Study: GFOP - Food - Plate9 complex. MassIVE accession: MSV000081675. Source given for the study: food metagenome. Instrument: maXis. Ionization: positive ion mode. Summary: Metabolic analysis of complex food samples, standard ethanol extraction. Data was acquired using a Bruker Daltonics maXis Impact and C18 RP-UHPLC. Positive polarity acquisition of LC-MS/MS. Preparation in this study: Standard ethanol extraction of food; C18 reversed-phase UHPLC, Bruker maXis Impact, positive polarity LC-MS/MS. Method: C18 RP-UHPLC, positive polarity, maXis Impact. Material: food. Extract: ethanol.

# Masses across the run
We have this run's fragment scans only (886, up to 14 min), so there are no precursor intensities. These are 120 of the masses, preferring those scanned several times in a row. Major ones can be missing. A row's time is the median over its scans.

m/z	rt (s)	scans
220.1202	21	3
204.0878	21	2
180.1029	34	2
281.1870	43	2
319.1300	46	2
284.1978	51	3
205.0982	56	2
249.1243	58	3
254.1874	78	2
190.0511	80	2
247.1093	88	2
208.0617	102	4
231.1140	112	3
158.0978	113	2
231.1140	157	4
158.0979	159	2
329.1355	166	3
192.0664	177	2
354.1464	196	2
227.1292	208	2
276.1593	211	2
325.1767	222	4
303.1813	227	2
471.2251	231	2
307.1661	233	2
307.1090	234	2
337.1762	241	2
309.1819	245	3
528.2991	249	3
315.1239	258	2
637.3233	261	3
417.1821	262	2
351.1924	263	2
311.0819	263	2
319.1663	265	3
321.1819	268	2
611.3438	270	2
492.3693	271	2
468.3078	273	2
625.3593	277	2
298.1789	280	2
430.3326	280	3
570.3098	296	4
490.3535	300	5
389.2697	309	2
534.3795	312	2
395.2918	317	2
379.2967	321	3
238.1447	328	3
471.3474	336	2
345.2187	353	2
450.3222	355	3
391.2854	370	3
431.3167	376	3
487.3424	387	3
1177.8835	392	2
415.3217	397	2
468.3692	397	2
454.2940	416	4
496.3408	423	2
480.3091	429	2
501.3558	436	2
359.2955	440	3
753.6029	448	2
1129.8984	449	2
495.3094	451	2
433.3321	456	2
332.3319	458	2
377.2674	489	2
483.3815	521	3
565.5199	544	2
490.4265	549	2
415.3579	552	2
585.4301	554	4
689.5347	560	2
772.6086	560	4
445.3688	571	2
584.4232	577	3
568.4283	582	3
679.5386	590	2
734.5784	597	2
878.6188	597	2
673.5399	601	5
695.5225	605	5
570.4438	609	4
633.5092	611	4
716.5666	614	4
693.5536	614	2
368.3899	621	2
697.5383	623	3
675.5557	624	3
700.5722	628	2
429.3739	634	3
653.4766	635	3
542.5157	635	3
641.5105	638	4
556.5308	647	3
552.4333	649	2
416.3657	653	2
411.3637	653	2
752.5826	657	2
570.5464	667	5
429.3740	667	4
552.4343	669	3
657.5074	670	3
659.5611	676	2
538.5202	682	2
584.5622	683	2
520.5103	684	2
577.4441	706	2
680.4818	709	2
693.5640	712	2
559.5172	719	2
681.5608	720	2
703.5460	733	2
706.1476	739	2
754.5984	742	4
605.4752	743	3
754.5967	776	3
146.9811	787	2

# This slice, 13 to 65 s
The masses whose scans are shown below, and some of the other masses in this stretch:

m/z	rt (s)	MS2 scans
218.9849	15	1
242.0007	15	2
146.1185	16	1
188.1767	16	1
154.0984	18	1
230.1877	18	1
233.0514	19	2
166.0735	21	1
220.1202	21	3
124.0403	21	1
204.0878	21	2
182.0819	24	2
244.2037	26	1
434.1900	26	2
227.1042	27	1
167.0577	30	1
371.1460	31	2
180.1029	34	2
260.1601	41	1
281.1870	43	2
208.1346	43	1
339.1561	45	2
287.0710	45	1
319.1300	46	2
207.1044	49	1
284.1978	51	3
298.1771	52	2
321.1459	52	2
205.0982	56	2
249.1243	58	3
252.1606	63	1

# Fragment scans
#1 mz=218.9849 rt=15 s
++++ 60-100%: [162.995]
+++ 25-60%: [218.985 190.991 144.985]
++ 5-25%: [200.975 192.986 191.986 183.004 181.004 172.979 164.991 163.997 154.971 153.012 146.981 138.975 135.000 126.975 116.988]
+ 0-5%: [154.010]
Likely inorganic or metal-containing ion. Estimated probability 0.80.

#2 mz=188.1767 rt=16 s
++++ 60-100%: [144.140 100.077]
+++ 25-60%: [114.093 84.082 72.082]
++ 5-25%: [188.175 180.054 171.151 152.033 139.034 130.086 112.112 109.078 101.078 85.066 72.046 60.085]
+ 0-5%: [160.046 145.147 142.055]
Losses from the precursor: NH3 to 171.151. By mass alone: 112.112 C7H14N+, 100.077 C5H10NO+, 85.066 C5H9O+, 84.082 C5H10N+, 72.082 C4H10N+. Often a marker: 84.082 (lysine or pipecolate immonium); isomers are possible.

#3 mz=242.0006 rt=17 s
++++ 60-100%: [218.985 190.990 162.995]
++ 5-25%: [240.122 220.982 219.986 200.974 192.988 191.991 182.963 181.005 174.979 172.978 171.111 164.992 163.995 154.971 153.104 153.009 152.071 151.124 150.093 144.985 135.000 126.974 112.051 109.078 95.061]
Likely inorganic or metal-containing ion. This scan alone may not settle the call. Estimated probability 0.78.

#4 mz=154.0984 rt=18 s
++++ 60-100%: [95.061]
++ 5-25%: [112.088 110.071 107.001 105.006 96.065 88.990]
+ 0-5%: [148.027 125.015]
Losses from the precursor: C2H2O to 112.088. By mass alone: 95.061 C5H7N2+. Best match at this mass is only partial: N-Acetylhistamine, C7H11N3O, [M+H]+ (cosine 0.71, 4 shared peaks).

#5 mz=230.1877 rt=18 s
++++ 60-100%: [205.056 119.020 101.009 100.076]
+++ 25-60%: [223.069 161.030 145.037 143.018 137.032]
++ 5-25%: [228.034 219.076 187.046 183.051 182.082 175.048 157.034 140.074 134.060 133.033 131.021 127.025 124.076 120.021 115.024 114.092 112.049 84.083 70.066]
By mass alone: 70.066 C4H8N+.

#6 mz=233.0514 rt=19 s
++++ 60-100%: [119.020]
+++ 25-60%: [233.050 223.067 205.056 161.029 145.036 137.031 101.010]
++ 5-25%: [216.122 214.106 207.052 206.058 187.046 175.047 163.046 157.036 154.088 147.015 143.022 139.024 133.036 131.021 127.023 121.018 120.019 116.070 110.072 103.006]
Losses from the precursor: CH2O2 to 187.046, C5H8O4 to 101.010.

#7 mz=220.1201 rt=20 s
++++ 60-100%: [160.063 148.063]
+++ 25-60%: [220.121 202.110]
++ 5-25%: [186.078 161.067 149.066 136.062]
Tentatively Zeatin, CC(=CCNc1nc[nH]c2ncnc1-2)CO (C10H13N5O, [M+H]+). Estimated probability 0.70. Likely class: Imidazopyrimidines.
Peak assignments:
  136.062: C5H6N5+ (loss of C5H8O)
  148.063: C6H6N5+ (loss of C4H8O)
  160.063: C7H6N5+ (loss of C3H8O)
  186.078: C9H8N5+
  202.110: C10H12N5+ (loss of H2O)
  220.121: C10H14N5O+ precursor
Chance of each structure for C10H13N5O [M+H]+:
  0.70 Zeatin, CC(=CCNc1nc[nH]c2ncnc1-2)CO
  0.03 CC1(C)OC1CNc1ncnc2nc[nH]c12 (in silico)
  0.27 something else

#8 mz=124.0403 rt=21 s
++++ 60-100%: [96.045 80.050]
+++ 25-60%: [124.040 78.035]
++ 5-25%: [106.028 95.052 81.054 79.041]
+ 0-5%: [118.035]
Losses from the precursor: CO to 96.045, CO2 to 80.050, CH2O2 to 78.035. By mass alone: 80.050 C5H6N+.

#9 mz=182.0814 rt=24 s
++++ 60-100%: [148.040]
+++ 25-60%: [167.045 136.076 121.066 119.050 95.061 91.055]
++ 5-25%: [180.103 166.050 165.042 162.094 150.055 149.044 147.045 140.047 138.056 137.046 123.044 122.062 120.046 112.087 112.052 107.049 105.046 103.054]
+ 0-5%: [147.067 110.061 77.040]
Likely formula C9H11NO3 ([M+H]+, ion C9H12NO3+). Estimated probability 0.89.
Peak assignments:
  91.055: C7H7+ (loss of C2H5NO3)
  103.054: C8H7+ (loss of CH5NO3)
  107.049: C7H7O+ (loss of C2H5NO2)
  110.061: C6H8NO+ (loss of C3H4O2)
  119.050: C8H7O+ (loss of CH5NO2)
  121.066: C8H9O+ (loss of CH3NO2)
  123.044: C7H7O2+ (loss of C2H5NO)
  136.076: C8H10NO+ (loss of CH2O2)
  138.056: C7H8NO2+ (loss of C2H4O)
  147.045: C9H7O2+ (loss of H2O + NH3)
  148.040: C8H6NO2+
  150.055: C8H8NO2+ (loss of CH4O)

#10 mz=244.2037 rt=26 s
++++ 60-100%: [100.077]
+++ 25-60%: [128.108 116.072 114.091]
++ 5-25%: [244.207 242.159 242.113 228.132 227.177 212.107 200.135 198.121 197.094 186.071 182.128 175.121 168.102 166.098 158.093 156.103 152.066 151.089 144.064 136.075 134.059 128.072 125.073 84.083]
By mass alone: 156.103 C8H14NO2+, 128.072 C6H10NO2+, 116.072 C5H10NO2+, 100.077 C5H10NO+. Candidate ion formulas, none certain: C12H26N3O2+, score 0.24.

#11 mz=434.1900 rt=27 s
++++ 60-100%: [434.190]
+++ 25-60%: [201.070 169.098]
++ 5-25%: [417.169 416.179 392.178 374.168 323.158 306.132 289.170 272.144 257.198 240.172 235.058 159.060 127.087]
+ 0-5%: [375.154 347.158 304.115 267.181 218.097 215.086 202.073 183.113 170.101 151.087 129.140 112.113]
Likely formula C17H31N5O4S2 ([M+H]+, ion C17H32N5O4S2+). Estimated probability 0.85. Likely class: Carboxylic acids and derivatives.
Peak assignments:
  112.113: C7H14N+
  127.087: C6H11N2O+
  129.140: C7H17N2+
  151.087: C8H11N2O+
  159.060: C6H11N2OS+
  169.098: C8H13N2O2+
  183.113: C7H13N5O+•
  201.070: C8H13N2O2S+
  240.172: C12H22N3O2+
  257.198: C12H25N4O2+
  272.144: C12H22N3O2S+
  289.170: C12H25N4O2S+
  304.115: C12H22N3O2S2+
  306.132: C12H24N3O2S2+
  323.158: C12H27N4O2S2+
  347.158: C14H27N4O2S2+ (loss of C3H5NO2)
  374.168: C15H28N5O2S2+ (loss of C2H4O2)
  375.154: C15H27N4O3S2+ (loss of C2H5NO)
  416.179: C17H30N5O3S2+ (loss of H2O)
  434.190: C17H32N5O4S2+ precursor

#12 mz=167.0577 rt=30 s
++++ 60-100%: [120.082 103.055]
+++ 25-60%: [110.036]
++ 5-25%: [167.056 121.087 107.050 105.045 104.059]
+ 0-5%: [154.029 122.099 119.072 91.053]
Composition C6H7N4O2+; not identified further. Some main peaks are unassigned, so the spectrum may be mixed.

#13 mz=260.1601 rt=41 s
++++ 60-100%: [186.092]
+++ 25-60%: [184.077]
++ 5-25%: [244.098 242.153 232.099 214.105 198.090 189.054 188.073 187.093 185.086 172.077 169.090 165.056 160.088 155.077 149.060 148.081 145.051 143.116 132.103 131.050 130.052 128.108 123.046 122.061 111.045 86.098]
By mass alone: 132.103 C6H14NO2+, 86.098 C5H12N+.

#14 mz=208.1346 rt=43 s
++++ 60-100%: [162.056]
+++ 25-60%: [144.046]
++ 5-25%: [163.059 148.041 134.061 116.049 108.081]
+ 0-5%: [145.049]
Composition C12H18NO2+; not identified further. Some main peaks are unassigned, so the spectrum may be mixed.

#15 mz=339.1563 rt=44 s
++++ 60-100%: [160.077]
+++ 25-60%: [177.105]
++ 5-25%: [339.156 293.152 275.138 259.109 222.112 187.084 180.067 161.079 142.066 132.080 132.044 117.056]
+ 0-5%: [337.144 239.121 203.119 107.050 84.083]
Likely formula C16H22N2O6 ([M+H]+, ion C16H23N2O6+). Estimated probability 0.90. Likely class: Indoles and derivatives.
Peak assignments:
  107.050: C7H7O+
  117.056: C5H9O3+
  142.066: C10H8N+
  160.077: C10H10NO+
  180.067: C9H10NO3+
  203.119: C12H15N2O+
  259.109: C14H15N2O3+
  293.152: C15H21N2O4+ (loss of CH2O2)
  339.156: C16H23N2O6+ precursor
Chance of each structure for C16H22N2O6 [M+H]+:
  0.12 Desoxyfructo-serotonin, O=C(CNCCc1c[nH]c2ccc(O)cc12)C(O)C(O)C(O)CO
  0.05 O=C(NCCc1c[nH]c2ccc(O)cc12)C(O)CC(O)C(O)CO (in silico)
  0.03 Oc1ccc2[nH]cc(CCNCC3(O)OCC(O)C(O)C3O)c2c1
  0.80 something else

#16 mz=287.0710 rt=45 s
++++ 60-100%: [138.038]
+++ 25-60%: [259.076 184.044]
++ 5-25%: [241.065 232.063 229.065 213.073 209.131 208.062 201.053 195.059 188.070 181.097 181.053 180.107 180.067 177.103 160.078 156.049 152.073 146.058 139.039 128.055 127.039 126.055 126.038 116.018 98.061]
Tentative composition C11H15N2O5S+. Estimated probability 0.71.
Peak assignments:
  98.061: C5H8NO+
  126.038: C6H8NS+
  126.055: C6H8NO2+
  127.039: C6H7O3+
  138.038: C7H8NS+
  152.073: C8H10NO2+
  156.049: C7H10NOS+
  160.078: C10H10NO+
  177.103: C10H13N2O+
  180.067: C9H10NO3+
  184.044: C8H10NO2S+
  195.059: C9H11N2OS+ (loss of C2H4O4)
  208.062: C10H10NO4+ (loss of CH5NOS)
  229.065: C9H13N2O3S+ (loss of C2H2O2)
  241.065: C10H13N2O3S+ (loss of CH2O2)
  259.076: C10H15N2O4S+ (loss of CO)

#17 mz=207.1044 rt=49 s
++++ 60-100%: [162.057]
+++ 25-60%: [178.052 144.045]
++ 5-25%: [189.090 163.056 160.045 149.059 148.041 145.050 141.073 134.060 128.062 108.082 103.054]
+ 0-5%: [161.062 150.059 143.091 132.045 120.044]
No annotation.

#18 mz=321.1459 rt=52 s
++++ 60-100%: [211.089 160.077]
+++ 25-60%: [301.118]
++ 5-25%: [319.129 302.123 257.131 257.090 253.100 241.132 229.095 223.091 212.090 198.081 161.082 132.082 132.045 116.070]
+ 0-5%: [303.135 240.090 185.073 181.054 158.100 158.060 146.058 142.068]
Candidate ion formulas, none certain: C16H21N2O5+, score 0.71. Top candidate: [M+H]+ of C16H20N2O5. If C16H21N2O5+: assigned product ions: 303.135 C16H19N2O4+, 257.131 C15H17N2O2+, 253.100 C15H13N2O2+, 211.089 C13H11N2O+, 185.073 C11H9N2O+, 160.077 C10H10NO+, 158.060 C10H8NO+, 132.082 C9H10N+, 132.045 C8H6NO+, 116.070 C5H10NO2+.

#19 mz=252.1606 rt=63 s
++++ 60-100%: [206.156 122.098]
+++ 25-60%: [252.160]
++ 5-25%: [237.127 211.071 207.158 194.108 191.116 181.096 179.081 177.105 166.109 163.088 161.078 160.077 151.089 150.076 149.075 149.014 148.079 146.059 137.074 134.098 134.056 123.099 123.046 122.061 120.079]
Likely formula C14H21NO3 ([M+H]+, ion C14H22NO3+). Estimated probability 0.73.
Peak assignments:
  122.061: C7H8NO+
  122.098: C8H12N+
  123.046: C7H7O2+
  134.098: C9H12N+
  206.156: C13H20NO+ (loss of CH2O2)
  252.160: C14H22NO3+ precursor

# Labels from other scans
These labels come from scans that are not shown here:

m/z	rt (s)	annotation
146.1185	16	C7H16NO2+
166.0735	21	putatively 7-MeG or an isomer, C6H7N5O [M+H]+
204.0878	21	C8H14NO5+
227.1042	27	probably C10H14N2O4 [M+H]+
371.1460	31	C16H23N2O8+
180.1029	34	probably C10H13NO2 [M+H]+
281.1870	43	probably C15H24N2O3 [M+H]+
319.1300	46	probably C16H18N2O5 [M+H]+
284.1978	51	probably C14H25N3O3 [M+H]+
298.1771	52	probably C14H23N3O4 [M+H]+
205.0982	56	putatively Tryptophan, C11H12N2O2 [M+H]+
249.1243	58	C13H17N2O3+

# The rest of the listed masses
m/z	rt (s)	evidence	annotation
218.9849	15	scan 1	probably an inorganic or metal-containing ion
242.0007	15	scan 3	probably an inorganic or metal-containing ion
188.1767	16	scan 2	unknown
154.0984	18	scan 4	unknown
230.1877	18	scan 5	unknown
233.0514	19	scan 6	unknown
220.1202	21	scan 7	tentatively Zeatin, C10H13N5O [M+H]+
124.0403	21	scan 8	unknown
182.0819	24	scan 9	probably C9H11NO3 [M+H]+
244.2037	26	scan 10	unknown
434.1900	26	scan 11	probably C17H31N5O4S2 [M+H]+
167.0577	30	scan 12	probably C6H7N4O2+ (the spectrum may be mixed)
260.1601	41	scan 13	unknown
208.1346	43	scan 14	probably C12H18NO2+ (the spectrum may be mixed)
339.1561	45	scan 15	probably C16H22N2O6 [M+H]+
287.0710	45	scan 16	tentatively C11H15N2O5S+
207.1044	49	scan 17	unknown
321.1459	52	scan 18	unknown
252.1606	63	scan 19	probably C14H21NO3 [M+H]+